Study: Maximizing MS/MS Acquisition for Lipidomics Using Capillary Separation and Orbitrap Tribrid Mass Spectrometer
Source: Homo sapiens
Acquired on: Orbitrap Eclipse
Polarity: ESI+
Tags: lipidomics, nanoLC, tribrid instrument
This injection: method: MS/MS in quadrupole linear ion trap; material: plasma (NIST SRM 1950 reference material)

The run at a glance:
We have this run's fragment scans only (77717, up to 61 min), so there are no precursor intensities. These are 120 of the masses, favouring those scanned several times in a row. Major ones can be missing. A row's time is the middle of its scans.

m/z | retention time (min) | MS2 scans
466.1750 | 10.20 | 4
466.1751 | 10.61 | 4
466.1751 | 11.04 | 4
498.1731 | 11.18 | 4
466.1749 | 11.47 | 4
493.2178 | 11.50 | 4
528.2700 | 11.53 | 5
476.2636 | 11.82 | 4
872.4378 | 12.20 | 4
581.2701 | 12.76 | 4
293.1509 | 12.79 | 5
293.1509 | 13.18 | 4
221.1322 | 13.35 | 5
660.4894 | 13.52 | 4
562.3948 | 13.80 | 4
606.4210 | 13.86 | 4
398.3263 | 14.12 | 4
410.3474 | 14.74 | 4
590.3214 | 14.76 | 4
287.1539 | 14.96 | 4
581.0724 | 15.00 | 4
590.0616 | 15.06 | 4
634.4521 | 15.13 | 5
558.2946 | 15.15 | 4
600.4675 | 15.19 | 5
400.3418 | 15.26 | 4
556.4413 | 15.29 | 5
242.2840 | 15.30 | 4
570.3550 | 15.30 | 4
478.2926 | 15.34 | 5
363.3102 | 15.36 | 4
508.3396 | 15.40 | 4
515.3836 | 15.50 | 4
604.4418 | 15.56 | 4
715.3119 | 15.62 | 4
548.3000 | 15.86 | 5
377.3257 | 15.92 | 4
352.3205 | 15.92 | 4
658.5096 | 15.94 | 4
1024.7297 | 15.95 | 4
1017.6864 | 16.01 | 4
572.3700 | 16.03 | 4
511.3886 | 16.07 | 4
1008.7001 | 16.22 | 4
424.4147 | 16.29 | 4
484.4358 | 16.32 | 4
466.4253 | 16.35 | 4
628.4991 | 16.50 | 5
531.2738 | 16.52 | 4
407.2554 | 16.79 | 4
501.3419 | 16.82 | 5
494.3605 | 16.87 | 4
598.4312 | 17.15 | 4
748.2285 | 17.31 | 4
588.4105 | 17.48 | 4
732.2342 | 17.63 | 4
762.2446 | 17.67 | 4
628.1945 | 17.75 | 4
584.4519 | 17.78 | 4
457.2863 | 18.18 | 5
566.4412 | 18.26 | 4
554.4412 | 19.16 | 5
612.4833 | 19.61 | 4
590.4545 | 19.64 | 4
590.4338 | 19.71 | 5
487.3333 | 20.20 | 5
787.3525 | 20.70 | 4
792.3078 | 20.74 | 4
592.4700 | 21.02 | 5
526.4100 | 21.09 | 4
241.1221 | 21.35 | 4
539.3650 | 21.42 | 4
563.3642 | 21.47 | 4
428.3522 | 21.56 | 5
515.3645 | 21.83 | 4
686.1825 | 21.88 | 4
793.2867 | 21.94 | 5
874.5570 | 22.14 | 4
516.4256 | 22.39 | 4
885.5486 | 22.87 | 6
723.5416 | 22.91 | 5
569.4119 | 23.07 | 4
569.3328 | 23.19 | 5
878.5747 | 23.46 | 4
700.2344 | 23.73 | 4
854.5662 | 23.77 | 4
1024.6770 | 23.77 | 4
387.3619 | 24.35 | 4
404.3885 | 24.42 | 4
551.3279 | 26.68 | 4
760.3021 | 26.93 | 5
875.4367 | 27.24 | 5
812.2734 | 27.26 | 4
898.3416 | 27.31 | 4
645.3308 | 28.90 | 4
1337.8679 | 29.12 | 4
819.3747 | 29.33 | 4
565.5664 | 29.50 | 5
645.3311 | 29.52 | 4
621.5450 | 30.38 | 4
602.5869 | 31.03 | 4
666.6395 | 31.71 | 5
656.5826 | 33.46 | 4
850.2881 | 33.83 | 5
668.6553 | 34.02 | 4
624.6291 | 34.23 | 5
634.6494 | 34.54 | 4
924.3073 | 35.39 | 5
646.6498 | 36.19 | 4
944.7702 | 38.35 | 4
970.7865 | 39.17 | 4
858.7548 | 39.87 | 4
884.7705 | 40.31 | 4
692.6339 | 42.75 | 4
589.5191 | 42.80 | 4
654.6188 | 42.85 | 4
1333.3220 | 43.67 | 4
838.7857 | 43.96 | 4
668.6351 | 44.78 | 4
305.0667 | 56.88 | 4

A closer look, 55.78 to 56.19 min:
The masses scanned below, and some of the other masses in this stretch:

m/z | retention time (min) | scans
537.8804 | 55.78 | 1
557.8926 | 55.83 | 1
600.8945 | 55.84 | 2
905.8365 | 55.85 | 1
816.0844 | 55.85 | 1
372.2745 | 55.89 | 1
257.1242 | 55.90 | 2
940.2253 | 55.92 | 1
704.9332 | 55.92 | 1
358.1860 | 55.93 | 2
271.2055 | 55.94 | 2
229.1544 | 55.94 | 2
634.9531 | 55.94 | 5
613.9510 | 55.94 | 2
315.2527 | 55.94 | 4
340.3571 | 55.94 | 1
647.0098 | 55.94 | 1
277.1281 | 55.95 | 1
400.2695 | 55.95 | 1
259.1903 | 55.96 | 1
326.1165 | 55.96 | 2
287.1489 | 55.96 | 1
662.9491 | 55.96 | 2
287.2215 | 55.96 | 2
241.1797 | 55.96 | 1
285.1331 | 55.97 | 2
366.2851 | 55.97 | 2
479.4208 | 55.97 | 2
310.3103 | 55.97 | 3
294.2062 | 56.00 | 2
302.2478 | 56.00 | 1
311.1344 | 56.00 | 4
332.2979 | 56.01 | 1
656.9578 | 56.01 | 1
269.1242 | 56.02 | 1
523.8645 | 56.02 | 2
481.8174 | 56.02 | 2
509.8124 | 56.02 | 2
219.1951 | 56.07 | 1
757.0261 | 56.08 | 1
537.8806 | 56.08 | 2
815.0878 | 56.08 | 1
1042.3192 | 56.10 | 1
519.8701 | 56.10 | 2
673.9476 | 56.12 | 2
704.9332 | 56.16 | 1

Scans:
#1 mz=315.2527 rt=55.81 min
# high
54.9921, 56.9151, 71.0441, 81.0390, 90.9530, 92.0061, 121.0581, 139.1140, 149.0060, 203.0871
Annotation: Best ion formula, uncertain: C18H35O4+. This scan alone may not settle the call. Much of the strong signal is not assigned to this ion.

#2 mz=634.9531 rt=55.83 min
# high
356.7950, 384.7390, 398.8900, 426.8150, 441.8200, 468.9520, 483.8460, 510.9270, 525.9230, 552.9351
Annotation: Likely inorganic or metal-containing ion. (p = 0.65)

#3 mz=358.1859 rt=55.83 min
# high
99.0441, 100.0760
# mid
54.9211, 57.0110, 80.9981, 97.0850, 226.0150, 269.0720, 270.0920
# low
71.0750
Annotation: Best ion formula, uncertain: C17H28NO7+. (p = 0.78).
Fragment ions: 99.0441: C5H7O2+

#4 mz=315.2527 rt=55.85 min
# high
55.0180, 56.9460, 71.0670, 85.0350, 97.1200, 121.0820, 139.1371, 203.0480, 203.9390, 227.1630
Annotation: Best ion formula, uncertain: C18H35O4+. Much of the strong signal is not assigned to this ion.

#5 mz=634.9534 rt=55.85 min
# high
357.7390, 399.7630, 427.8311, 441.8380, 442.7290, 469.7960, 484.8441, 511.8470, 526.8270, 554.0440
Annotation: Likely inorganic or metal-containing ion. (p = 0.65)

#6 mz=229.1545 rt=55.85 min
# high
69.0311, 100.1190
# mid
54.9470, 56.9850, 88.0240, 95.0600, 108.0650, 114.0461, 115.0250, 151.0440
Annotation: Best ion formula, uncertain: C11H21N2O3+. This scan alone may not settle the call. Much of the strong signal is not assigned to this ion.

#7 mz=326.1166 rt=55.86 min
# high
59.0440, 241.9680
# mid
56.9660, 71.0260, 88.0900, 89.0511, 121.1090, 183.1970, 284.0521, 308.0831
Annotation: Best ion formula, uncertain: C14H20N3O4S+. This scan alone may not settle the call. Much of the strong signal is not assigned to this ion.

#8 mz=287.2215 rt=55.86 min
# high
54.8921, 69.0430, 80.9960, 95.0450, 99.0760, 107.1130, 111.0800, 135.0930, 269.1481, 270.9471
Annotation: Best ion formula, uncertain: C16H31O4+. Much of the strong signal is not assigned to this ion.

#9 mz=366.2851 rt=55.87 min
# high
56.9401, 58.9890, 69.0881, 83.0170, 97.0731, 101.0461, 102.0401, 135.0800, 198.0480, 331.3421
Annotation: Not annotated.

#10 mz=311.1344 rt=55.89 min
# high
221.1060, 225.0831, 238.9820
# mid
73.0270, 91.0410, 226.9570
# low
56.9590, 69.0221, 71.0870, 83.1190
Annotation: Likely siloxane background ion. This scan alone may not settle the call. (p = 0.93)

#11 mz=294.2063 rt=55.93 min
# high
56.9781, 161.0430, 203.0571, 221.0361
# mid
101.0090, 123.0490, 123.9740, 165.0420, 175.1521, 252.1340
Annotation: Best ion formula, uncertain: C17H28NO3+. Much of the strong signal is not assigned to this ion.

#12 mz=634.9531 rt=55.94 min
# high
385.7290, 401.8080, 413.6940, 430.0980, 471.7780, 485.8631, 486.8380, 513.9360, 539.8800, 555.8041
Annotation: Likely inorganic or metal-containing ion. (p = 0.65)

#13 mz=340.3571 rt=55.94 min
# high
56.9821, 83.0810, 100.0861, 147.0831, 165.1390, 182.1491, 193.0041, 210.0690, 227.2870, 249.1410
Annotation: No annotation.

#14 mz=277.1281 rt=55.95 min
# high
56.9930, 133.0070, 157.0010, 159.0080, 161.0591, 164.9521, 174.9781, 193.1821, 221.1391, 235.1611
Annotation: No annotation.

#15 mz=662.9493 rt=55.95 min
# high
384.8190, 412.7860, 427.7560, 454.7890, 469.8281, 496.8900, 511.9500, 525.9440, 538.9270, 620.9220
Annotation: Likely inorganic or metal-containing ion. (p = 0.65)

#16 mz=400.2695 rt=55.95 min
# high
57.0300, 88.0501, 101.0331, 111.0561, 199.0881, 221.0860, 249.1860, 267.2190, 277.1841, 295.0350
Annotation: Best ion formula, uncertain: C21H38NO6+. Much of the strong signal is not assigned to this ion.

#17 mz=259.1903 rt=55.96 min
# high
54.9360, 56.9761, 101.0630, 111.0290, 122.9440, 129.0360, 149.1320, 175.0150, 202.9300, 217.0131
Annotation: Best ion formula, uncertain: C14H27O4+. Much of the strong signal is not assigned to this ion.

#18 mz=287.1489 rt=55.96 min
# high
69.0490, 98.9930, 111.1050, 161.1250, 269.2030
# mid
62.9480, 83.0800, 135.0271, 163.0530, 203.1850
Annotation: Unknown.

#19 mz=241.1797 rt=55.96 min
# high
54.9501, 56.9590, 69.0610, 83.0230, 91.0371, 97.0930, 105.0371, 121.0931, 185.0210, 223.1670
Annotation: Best ion formula, uncertain: C14H25O3+. Much of the strong signal is not assigned to this ion.

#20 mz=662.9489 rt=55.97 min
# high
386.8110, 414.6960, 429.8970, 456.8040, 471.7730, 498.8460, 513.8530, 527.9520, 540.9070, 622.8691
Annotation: Likely inorganic or metal-containing ion. (p = 0.65)

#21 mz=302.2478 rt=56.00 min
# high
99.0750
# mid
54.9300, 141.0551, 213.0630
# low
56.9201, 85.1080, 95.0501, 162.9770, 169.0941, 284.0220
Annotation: Best ion formula, uncertain: C20H32NO+. Much of the strong signal is not assigned to this ion.

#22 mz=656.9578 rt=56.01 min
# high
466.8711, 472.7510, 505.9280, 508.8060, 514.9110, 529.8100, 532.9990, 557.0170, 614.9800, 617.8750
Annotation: Likely inorganic or metal-containing ion. (p = 0.65)

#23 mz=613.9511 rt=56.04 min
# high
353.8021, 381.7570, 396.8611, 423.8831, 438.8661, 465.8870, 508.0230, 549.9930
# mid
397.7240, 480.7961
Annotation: Likely inorganic or metal-containing ion. (p = 0.65)

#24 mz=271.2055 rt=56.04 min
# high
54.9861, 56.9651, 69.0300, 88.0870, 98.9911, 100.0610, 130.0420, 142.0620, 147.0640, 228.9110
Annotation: Unassigned.

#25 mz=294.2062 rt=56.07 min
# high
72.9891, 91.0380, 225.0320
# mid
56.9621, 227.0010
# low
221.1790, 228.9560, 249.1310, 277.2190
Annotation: Best ion formula, uncertain: C17H28NO3+. Much of the strong signal is not assigned to this ion.

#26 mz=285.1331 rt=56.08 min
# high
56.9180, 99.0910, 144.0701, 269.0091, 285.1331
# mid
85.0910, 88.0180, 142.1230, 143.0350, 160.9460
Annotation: No confident match or formula.

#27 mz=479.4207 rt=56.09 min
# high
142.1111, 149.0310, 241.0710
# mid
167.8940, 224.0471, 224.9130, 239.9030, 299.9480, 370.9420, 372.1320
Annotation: Unassigned.

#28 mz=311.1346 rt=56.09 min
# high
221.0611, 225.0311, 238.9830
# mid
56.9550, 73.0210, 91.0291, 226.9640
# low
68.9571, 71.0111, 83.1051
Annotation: Likely siloxane background ion. This scan alone may not settle the call. (p = 0.93)

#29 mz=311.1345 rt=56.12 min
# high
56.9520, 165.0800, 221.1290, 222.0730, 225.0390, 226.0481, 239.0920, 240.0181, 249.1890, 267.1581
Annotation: Likely siloxane background ion. This scan alone may not settle the call. (p = 0.93)

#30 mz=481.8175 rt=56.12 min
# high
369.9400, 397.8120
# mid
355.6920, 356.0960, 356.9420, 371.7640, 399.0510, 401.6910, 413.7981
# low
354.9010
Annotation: Likely inorganic or metal-containing ion. (p = 0.65)

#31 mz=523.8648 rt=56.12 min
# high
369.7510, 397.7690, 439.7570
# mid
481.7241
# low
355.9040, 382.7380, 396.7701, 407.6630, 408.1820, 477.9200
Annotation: Likely inorganic or metal-containing ion. (p = 0.65)

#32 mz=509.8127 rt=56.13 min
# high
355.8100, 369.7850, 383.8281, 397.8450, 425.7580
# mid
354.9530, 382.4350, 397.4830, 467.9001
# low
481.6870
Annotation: Likely inorganic or metal-containing ion. (p = 0.65)

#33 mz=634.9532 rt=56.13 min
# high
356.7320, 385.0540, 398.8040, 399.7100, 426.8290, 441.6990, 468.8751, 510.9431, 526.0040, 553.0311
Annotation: Likely inorganic or metal-containing ion. (p = 0.65)

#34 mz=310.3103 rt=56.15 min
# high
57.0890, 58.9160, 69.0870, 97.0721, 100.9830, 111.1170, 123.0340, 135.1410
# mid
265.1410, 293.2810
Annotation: Best ion formula, uncertain: C20H40NO+. Much of the strong signal is not assigned to this ion.

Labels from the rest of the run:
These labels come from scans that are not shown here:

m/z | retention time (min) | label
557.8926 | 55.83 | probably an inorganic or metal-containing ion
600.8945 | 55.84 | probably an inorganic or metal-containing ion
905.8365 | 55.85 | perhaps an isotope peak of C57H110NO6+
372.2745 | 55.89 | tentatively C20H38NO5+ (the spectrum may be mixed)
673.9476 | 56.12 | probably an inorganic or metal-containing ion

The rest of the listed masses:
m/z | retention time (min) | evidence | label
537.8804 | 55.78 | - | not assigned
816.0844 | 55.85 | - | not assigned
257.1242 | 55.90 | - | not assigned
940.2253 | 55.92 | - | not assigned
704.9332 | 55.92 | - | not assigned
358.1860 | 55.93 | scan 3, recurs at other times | tentatively C17H28NO7+ (perhaps background, or a peak's tail)
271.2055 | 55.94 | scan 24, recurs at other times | not assigned (perhaps background, or a peak's tail)
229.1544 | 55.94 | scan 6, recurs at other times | tentatively C11H21N2O3+ (the spectrum may be mixed) (perhaps background, or a peak's tail)
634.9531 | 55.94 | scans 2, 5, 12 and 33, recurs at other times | probably an inorganic or metal-containing ion (perhaps background, or a peak's tail)
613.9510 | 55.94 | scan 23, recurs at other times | probably an inorganic or metal-containing ion (perhaps background, or a peak's tail)
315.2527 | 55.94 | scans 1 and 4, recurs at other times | tentatively C18H35O4+ (the spectrum may be mixed) (perhaps background, or a peak's tail)
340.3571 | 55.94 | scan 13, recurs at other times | not assigned (perhaps background, or a peak's tail)
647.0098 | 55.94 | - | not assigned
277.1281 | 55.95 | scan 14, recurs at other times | not assigned (perhaps background, or a peak's tail)
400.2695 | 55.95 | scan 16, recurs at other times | tentatively C21H38NO6+ (the spectrum may be mixed) (perhaps background, or a peak's tail)
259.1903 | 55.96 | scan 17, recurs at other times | tentatively C14H27O4+ (the spectrum may be mixed) (perhaps background, or a peak's tail)
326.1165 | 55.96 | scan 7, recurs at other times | tentatively C14H20N3O4S+ (the spectrum may be mixed) (perhaps background, or a peak's tail)
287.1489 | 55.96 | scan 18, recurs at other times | not assigned (perhaps background, or a peak's tail)
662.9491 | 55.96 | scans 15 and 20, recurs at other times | probably an inorganic or metal-containing ion (perhaps background, or a peak's tail)
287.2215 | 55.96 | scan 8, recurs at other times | tentatively C16H31O4+ (the spectrum may be mixed) (perhaps background, or a peak's tail)
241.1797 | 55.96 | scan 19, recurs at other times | tentatively C14H25O3+ (the spectrum may be mixed) (perhaps background, or a peak's tail)
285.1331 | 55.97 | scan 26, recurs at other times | not assigned (perhaps background, or a peak's tail)
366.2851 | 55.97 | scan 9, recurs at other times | not assigned (perhaps background, or a peak's tail)
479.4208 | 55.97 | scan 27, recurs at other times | not assigned (perhaps background, or a peak's tail)
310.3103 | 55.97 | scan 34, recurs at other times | tentatively C20H40NO+ (the spectrum may be mixed) (perhaps background, or a peak's tail)
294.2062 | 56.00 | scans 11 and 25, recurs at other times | tentatively C17H28NO3+ (the spectrum may be mixed) (perhaps background, or a peak's tail)
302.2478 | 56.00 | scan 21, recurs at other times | tentatively C20H32NO+ (the spectrum may be mixed) (perhaps background, or a peak's tail)
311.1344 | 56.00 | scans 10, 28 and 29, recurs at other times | probably a siloxane background ion (perhaps background, or a peak's tail)
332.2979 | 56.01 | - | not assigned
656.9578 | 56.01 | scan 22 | probably an inorganic or metal-containing ion
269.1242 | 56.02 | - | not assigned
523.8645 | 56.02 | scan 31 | probably an inorganic or metal-containing ion
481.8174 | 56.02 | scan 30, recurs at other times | probably an inorganic or metal-containing ion (perhaps background, or a peak's tail)
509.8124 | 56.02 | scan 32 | probably an inorganic or metal-containing ion
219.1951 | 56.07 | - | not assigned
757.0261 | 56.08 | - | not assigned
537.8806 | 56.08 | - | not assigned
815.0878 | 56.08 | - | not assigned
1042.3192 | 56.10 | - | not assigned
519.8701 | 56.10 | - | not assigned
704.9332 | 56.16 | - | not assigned